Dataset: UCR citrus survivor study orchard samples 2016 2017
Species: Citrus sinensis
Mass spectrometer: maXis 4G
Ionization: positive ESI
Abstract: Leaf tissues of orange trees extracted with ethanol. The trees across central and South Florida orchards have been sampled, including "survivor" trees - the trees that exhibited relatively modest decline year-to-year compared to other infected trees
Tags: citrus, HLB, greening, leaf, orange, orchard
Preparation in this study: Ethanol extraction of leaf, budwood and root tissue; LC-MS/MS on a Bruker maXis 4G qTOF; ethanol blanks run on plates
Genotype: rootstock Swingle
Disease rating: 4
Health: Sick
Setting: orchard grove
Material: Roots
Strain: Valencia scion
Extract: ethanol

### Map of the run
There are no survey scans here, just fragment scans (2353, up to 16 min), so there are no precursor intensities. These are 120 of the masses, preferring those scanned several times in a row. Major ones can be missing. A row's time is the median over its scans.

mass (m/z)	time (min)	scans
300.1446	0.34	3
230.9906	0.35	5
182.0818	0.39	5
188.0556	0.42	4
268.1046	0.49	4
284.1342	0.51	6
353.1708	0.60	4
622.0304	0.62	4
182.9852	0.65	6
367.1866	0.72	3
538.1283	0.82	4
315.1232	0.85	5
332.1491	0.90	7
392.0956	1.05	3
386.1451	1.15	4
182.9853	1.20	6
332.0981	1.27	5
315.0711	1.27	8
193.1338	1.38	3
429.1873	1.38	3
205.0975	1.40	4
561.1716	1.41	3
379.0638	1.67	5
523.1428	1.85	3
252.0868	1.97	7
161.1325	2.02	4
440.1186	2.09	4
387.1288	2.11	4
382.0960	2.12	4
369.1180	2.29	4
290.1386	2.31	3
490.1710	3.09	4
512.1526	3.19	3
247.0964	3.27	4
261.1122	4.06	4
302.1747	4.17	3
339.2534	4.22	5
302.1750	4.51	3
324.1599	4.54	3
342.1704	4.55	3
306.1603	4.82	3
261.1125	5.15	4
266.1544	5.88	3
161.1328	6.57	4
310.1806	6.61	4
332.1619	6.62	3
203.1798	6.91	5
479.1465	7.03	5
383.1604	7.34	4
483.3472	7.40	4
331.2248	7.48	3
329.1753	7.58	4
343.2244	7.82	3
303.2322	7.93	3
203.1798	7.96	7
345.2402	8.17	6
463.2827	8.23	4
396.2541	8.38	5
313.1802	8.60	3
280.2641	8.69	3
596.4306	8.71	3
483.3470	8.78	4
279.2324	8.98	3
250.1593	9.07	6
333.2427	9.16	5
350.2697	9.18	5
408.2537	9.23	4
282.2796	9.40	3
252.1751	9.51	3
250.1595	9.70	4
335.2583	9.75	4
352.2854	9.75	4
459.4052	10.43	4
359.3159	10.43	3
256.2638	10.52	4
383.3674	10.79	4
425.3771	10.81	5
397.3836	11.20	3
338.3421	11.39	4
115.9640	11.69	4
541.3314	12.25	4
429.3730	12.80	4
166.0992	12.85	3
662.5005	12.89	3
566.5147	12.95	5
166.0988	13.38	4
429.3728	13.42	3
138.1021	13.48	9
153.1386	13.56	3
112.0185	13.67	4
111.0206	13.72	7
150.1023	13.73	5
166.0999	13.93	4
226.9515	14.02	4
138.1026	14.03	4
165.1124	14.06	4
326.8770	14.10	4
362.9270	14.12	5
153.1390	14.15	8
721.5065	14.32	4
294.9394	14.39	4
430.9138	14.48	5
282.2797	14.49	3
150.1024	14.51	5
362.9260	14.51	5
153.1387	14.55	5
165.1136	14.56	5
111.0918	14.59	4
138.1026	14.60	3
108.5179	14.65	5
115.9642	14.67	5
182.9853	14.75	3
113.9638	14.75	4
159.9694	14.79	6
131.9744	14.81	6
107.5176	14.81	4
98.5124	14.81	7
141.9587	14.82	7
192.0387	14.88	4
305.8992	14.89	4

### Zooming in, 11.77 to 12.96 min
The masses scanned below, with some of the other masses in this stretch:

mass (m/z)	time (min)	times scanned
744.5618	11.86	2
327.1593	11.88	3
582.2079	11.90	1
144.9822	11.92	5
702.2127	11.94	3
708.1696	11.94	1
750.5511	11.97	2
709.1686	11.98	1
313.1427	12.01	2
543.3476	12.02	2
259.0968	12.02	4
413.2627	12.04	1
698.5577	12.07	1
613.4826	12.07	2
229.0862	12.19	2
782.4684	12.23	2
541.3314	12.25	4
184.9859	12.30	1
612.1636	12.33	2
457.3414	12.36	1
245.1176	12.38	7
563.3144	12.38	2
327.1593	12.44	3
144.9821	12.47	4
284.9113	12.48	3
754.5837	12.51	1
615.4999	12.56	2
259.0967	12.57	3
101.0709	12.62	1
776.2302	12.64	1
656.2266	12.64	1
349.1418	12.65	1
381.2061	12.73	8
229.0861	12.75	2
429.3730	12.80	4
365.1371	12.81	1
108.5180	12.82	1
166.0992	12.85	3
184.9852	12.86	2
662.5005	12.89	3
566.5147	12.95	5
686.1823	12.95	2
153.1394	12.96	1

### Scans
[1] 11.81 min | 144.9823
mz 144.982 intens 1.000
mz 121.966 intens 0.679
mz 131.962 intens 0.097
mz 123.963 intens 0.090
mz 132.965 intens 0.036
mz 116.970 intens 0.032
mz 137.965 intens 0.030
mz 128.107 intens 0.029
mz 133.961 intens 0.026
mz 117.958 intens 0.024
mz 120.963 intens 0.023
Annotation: Reads as inorganic or metal-containing ion. Estimated probability 0.80.

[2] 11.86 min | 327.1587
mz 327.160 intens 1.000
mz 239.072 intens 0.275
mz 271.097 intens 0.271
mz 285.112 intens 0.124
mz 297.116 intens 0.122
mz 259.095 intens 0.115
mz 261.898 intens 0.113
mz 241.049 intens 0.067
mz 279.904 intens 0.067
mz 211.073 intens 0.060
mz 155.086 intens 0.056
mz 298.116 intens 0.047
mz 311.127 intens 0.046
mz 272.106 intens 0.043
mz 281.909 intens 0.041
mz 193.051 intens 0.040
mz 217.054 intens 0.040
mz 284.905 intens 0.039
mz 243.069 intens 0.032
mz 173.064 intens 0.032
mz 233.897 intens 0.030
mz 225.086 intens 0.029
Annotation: Composition C20H23O4+; not identified further. This scan alone may not settle the call.

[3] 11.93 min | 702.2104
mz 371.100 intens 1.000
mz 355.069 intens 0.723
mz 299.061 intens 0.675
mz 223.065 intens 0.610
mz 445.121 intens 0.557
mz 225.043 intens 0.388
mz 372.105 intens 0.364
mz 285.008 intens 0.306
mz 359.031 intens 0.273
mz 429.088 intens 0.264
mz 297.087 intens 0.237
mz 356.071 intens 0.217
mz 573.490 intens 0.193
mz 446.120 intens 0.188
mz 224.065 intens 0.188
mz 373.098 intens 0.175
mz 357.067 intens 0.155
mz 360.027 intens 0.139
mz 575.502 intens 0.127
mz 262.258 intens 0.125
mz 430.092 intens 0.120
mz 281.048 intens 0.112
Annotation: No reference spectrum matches. Formula: undetermined.

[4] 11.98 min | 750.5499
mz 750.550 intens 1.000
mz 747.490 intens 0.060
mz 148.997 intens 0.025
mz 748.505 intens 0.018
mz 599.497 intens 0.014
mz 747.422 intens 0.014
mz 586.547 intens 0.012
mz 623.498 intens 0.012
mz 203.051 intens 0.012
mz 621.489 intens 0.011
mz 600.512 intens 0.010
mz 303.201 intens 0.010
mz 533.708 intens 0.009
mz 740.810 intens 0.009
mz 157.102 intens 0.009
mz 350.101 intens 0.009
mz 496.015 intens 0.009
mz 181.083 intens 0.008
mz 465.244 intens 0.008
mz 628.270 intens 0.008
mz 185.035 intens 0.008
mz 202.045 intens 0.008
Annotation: Composition C41H77NNaO9+; not identified further. Another ion of the same compound would help confirm this.

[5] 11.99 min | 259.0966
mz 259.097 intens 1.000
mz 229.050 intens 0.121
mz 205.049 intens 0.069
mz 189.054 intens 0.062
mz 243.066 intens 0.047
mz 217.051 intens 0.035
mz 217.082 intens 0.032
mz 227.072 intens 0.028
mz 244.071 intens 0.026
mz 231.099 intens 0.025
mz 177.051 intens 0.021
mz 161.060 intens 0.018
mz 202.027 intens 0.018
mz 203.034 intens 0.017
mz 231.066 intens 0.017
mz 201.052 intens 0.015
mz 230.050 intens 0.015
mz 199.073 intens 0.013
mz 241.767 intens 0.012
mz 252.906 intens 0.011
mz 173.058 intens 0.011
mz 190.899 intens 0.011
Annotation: C15H15O4+; most likely C15H14O4 as [M+H]+. No structure assigned. Estimated probability 0.87.
Candidates for C15H14O4 [M+H]+, with the chance of each: Xanthoxyletin, COc1c2c(cc3oc(=O)ccc13)OC(C)(C)C=C2, p=24%; 5-Methoxyseselin, COc1cc2c(c3oc(=O)ccc13)C=CC(C)(C)O2, p=7%; none of these, p=69%
Annotated peaks: 161.060 C10H9O2+ (C5H6O2 lost); 189.054 C11H9O3+ (C4H6O lost); 203.034 C11H7O4+ (C4H8 lost); 205.049 C11H9O4+ (C4H6 lost); 217.051 C12H9O4+ (C3H6 lost); 229.050 C13H9O4+ (C2H6 lost); 231.066 C13H11O4+ (C2H4 lost); 243.066 C14H11O4+ (CH4 lost); 259.097 precursor

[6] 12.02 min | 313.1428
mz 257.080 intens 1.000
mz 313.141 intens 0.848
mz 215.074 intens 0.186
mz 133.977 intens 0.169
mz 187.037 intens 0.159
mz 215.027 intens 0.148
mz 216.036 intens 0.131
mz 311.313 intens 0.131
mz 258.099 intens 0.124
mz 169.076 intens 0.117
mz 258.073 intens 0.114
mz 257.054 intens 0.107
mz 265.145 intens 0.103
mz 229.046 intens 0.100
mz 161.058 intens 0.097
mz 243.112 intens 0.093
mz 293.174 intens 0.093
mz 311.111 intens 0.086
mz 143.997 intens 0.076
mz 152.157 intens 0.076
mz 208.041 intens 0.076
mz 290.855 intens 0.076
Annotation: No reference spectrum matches. Formula: undetermined. Precursor loses C4H8 to 257.080.

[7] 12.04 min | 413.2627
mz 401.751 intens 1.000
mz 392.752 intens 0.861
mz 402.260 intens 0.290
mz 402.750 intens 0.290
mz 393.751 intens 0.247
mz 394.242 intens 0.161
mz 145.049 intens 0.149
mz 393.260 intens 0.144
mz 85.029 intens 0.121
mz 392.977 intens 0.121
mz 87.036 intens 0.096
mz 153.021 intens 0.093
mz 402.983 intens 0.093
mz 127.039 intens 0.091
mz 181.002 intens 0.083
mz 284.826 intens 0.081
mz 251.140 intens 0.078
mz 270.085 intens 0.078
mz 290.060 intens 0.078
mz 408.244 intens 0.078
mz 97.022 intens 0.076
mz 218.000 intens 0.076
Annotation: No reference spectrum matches. Formula: undetermined. By mass alone: 127.039 C6H7O3+, 85.029 C4H5O2+.

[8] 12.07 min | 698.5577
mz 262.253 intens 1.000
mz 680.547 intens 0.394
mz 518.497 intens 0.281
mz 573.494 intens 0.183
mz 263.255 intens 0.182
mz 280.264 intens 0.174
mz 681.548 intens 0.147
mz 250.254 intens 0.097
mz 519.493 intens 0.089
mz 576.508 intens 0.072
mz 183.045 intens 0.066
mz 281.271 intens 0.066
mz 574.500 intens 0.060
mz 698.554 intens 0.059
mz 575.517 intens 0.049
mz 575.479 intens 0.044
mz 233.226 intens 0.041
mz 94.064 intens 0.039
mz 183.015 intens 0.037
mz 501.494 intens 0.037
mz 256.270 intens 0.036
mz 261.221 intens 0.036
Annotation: A weak lead: HexCer 34:2;O2, C40H75NO8, [M+H]+. Estimated probability 0.56.
Annotated peaks: 183.045 C12H7O2+; 233.226 C17H29+; 250.254 C17H32N+; 262.253 C18H32N+; 280.264 C18H34NO+; 519.493 C38H63+; 680.547 C40H74NO7+ (H2O lost); 698.554 precursor

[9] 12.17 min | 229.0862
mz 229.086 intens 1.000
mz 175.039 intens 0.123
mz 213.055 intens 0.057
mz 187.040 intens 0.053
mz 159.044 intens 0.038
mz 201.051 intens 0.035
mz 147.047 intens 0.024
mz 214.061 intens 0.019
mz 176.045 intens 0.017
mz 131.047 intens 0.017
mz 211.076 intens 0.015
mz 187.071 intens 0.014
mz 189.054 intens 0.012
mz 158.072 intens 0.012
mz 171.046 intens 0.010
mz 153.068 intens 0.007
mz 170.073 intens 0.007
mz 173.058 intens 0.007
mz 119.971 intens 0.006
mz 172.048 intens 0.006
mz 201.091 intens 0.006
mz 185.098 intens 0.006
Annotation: C14H13O3+; most likely C14H12O3 as [M+H]+. No structure assigned. Estimated probability 0.97.
Candidates for C14H12O3 [M+H]+, with the chance of each: Seselin, CC1(C)C=Cc2c(ccc3ccc(=O)oc23)O1, p=19%; Xanthyletin, CC1(C)C=Cc2cc3ccc(=O)oc3cc2O1, p=11%; none of these, p=70%
Annotated peaks: 159.044 C10H7O2+ (C4H6O lost); 175.039 C10H7O3+ (C4H6 lost); 187.040 C11H7O3+ (C3H6 lost); 189.054 C11H9O3+ (C3H4 lost); 201.091 C13H13O2+ (CO lost); 211.076 C14H11O2+ (H2O lost); 213.055 C13H9O3+ (CH4 lost); 229.086 precursor

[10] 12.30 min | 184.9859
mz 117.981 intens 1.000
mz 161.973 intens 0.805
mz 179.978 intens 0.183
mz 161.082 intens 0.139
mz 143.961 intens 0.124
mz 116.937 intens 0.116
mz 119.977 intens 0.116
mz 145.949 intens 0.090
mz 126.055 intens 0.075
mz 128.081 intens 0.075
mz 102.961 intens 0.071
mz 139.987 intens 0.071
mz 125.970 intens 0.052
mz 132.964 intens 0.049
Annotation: Reads as inorganic or metal-containing ion. Estimated probability 0.80.

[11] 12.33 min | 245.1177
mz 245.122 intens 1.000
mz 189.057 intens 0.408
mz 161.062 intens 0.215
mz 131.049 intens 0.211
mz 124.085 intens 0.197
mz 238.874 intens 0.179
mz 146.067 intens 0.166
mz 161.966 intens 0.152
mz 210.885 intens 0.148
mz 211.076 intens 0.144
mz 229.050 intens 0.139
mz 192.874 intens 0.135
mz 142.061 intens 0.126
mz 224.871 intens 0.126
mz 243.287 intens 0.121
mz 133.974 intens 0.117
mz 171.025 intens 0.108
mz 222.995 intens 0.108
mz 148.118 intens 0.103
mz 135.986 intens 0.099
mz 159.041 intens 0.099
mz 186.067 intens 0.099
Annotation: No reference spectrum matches. Formula: undetermined.

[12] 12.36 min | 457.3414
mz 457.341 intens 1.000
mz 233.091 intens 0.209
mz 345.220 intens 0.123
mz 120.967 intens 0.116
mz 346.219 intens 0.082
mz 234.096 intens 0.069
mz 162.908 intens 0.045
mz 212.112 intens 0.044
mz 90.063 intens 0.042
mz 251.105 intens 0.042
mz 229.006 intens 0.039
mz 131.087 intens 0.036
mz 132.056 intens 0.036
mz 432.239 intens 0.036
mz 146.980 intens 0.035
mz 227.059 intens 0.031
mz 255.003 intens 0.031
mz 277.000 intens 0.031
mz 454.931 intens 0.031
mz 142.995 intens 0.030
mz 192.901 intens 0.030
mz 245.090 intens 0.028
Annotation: Tentative composition C24H51NaO4P+.

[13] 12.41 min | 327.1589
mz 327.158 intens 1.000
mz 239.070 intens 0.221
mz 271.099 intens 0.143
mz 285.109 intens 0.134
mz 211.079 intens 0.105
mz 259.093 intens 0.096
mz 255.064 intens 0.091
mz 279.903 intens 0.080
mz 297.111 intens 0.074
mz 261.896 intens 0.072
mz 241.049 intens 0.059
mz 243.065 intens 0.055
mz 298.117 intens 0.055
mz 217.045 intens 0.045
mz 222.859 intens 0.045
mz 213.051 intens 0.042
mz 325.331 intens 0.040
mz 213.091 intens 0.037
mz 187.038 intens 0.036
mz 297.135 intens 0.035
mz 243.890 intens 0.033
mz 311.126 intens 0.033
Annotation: C20H23O4+; most likely C20H22O4 as [M+H]+. No structure assigned.

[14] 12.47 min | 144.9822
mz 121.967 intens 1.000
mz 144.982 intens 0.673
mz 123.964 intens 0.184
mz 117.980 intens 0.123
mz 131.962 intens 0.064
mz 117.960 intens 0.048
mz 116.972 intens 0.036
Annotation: Reads as inorganic or metal-containing ion. Estimated probability 0.80.

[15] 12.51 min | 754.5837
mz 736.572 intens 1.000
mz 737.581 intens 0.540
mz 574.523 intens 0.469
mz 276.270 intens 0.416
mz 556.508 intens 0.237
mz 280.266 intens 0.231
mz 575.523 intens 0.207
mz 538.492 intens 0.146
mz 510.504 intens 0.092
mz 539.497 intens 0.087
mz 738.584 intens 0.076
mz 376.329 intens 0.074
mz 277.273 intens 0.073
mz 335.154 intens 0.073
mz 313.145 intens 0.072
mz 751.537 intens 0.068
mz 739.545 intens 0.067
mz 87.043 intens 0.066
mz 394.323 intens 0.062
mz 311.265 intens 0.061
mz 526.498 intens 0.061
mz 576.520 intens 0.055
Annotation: C43H80NO9+; most likely C43H79NO9 as [M+H]+. No structure assigned. Estimated probability 0.96.
Annotated peaks: 276.270 C19H34N+; 510.504 C36H64N+; 526.498 C36H64NO+; 556.508 C37H66NO2+; 576.520 C33H70NO6+; 736.572 C43H78NO8+ (H2O lost); 737.581 C43H79NO8+•

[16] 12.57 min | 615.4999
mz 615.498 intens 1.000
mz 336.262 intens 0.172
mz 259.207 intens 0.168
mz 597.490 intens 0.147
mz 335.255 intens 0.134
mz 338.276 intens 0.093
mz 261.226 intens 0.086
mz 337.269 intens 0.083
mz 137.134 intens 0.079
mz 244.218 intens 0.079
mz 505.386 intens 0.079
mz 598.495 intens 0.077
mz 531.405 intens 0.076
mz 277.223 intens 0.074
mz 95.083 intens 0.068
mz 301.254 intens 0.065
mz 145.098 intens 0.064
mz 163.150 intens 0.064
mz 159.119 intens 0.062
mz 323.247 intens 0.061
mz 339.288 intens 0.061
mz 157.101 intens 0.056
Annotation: Composition C39H67O5+; not identified further. This scan alone may not settle the call.

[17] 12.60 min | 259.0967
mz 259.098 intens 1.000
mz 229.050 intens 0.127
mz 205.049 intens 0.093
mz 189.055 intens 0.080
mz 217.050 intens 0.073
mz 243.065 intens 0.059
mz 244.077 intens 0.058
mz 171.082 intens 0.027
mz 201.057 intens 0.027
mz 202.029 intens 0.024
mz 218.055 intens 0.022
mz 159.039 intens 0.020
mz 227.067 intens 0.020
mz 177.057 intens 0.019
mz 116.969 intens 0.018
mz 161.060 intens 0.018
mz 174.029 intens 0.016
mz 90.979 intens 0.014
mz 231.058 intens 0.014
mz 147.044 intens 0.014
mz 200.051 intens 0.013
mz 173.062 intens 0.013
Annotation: Composition C15H15O4+; not identified further. This scan alone may not settle the call. Estimated probability 0.96.
Candidates for C15H14O4 [M+H]+, with the chance of each: 5-Methoxyseselin, COc1cc2c(c3oc(=O)ccc13)C=CC(C)(C)O2, p=6%; Alloxanthoxyletin, COc1cc2oc(=O)ccc2c2c1C=CC(C)(C)O2, p=4%; Luvangetin, COc1c2c(cc3ccc(=O)oc13)C=CC(C)(C)O2, p=4%; none of these, p=86%
Annotated peaks: 147.044 C9H7O2+; 161.060 C10H9O2+ (C5H6O2 lost); 189.055 C11H9O3+ (C4H6O lost); 205.049 C11H9O4+ (C4H6 lost); 217.050 C12H9O4+ (C3H6 lost); 229.050 C13H9O4+ (C2H6 lost); 243.065 C14H11O4+ (CH4 lost); 259.098 precursor

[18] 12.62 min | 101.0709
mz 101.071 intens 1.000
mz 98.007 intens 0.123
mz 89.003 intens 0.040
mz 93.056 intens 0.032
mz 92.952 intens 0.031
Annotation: Tentative composition C4H9N2O+. This scan alone may not settle the call.

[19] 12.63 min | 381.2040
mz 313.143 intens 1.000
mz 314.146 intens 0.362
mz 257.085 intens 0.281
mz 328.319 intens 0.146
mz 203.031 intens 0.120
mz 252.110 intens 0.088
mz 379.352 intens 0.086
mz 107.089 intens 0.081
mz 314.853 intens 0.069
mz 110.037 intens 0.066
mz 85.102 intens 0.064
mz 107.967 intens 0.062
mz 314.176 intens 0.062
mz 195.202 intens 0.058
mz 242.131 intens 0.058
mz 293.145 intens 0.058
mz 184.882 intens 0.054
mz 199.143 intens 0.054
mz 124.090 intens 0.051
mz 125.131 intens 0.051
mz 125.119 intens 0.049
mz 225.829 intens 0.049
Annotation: Tentative composition C22H30NaO4+.

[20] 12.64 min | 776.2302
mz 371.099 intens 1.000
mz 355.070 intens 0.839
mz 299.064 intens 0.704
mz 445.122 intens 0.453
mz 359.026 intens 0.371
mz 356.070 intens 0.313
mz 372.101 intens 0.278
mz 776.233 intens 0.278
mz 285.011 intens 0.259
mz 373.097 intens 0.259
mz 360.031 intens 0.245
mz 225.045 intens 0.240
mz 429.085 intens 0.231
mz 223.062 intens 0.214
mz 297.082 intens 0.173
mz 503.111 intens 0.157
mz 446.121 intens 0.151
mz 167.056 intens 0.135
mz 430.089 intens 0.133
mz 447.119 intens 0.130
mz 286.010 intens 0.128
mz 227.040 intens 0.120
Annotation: Reads as siloxane background ion. This scan alone may not settle the call. Estimated probability 0.91.

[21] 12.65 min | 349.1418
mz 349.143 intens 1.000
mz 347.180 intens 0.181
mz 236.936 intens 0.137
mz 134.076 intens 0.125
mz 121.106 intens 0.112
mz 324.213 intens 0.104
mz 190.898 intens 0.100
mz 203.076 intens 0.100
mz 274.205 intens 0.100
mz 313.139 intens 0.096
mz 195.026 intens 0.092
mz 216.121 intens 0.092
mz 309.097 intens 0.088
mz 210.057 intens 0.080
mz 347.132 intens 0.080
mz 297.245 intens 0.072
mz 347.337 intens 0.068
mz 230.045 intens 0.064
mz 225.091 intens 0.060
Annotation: Tentative composition C20H22NaO4+. Another ion of the same compound would help confirm this.

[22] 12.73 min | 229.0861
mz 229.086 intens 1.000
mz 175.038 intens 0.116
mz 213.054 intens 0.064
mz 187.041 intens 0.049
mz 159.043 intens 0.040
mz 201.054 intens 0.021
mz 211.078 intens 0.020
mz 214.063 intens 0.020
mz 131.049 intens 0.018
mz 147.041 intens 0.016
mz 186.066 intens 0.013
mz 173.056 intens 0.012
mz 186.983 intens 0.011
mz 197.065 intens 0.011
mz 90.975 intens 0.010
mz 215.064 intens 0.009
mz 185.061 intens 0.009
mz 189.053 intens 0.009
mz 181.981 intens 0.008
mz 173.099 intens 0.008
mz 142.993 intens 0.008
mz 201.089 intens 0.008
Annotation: Composition C14H13O3+; not identified further. This scan alone may not settle the call.

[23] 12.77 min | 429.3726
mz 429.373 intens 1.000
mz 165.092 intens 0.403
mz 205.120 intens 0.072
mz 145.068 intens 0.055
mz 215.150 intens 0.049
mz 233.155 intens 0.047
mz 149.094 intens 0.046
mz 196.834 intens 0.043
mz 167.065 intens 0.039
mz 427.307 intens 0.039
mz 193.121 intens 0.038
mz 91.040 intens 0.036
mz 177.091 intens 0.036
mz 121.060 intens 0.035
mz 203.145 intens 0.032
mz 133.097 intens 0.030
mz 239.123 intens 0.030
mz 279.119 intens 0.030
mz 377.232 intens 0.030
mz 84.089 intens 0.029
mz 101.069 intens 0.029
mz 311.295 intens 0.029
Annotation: Tentative composition C29H49O2+.

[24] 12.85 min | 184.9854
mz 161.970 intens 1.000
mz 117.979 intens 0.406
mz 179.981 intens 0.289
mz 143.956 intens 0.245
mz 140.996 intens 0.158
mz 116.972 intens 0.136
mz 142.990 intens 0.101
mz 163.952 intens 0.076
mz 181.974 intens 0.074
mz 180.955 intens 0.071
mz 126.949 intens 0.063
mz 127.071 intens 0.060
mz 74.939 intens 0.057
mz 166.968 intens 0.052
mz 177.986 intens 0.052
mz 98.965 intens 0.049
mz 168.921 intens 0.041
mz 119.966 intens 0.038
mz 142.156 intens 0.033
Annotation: Reads as inorganic or metal-containing ion. Estimated probability 0.80.

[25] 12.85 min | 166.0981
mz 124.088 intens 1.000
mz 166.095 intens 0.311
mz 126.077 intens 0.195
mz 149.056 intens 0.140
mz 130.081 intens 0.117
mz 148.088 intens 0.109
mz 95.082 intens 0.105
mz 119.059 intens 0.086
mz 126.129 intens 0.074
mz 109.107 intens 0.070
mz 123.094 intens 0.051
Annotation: C8H12N3O+; most likely C8H11N3O as [M+H]+. No structure assigned. This scan alone may not settle the call. Estimated probability 0.82.
Annotated peaks: 124.088 C6H10N3+ (C2H2O lost); 148.088 C8H10N3+ (H2O lost)

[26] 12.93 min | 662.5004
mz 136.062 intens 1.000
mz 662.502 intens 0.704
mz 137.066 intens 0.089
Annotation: [M+H]+ of C40H63N5O3; best candidate, uncertain: adenosylhopane, CC(CCC1OC(n2cnc3c(N)ncnc32)C(O)C1O)C1CCC2(C)C1CCC1(C)C2CCC2C3(C)CCCC(C)(C)C3CCC21C. Estimated probability 0.51.
Candidates for C40H63N5O3 [M+H]+, with the chance of each: adenosylhopane, CC(CCC1OC(n2cnc3c(N)ncnc32)C(O)C1O)C1CCC2(C)C1CCC1(C)C2CCC2C3(C)CCCC(C)(C)C3CCC21C, p=51%; none of these, p=49%
Annotated peaks: 136.062 C5H6N5+; 662.502 precursor

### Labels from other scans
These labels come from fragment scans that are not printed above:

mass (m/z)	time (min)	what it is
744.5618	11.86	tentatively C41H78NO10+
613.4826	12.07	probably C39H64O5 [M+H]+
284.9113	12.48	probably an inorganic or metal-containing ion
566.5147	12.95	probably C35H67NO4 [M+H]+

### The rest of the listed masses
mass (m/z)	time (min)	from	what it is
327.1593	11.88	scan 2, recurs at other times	probably C20H23O4+ (perhaps background, or a peak's tail)
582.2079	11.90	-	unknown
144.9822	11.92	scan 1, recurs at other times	probably an inorganic or metal-containing ion (perhaps background, or a peak's tail)
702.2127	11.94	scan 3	unknown
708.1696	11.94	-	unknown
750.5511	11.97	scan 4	probably C41H77NNaO9+
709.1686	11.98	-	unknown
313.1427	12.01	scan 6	unknown
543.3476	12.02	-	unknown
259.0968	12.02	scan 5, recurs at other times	probably C15H14O4 [M+H]+ (perhaps background, or a peak's tail)
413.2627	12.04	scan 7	unknown
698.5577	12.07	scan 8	tentatively HexCer 34:2;O2, C40H75NO8 [M+H]+
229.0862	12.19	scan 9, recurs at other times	probably C14H12O3 [M+H]+ (perhaps background, or a peak's tail)
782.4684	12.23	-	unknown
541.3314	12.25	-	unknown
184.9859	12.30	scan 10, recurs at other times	probably an inorganic or metal-containing ion (perhaps background, or a peak's tail)
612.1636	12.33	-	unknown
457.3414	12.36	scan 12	tentatively C24H51NaO4P+
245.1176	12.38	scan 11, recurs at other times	unknown (perhaps background, or a peak's tail)
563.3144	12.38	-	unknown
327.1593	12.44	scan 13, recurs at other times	probably C20H22O4 [M+H]+ (perhaps background, or a peak's tail)
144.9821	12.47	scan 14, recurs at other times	probably an inorganic or metal-containing ion (perhaps background, or a peak's tail)
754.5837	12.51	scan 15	probably C43H79NO9 [M+H]+
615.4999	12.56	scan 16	probably C39H67O5+
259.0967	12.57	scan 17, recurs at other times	probably C15H15O4+ (perhaps background, or a peak's tail)
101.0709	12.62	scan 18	tentatively C4H9N2O+
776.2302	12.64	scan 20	probably a siloxane background ion
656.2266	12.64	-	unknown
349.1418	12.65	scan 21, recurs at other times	tentatively C20H22NaO4+ (perhaps background, or a peak's tail)
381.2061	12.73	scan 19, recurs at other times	tentatively C22H30NaO4+ (perhaps background, or a peak's tail)
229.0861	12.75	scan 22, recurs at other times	probably C14H13O3+ (perhaps background, or a peak's tail)
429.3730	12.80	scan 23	tentatively C29H49O2+
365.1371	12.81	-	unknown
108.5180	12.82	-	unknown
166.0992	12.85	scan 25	probably C8H11N3O [M+H]+
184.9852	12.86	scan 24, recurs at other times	probably an inorganic or metal-containing ion (perhaps background, or a peak's tail)
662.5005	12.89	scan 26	tentatively adenosylhopane, C40H63N5O3 [M+H]+
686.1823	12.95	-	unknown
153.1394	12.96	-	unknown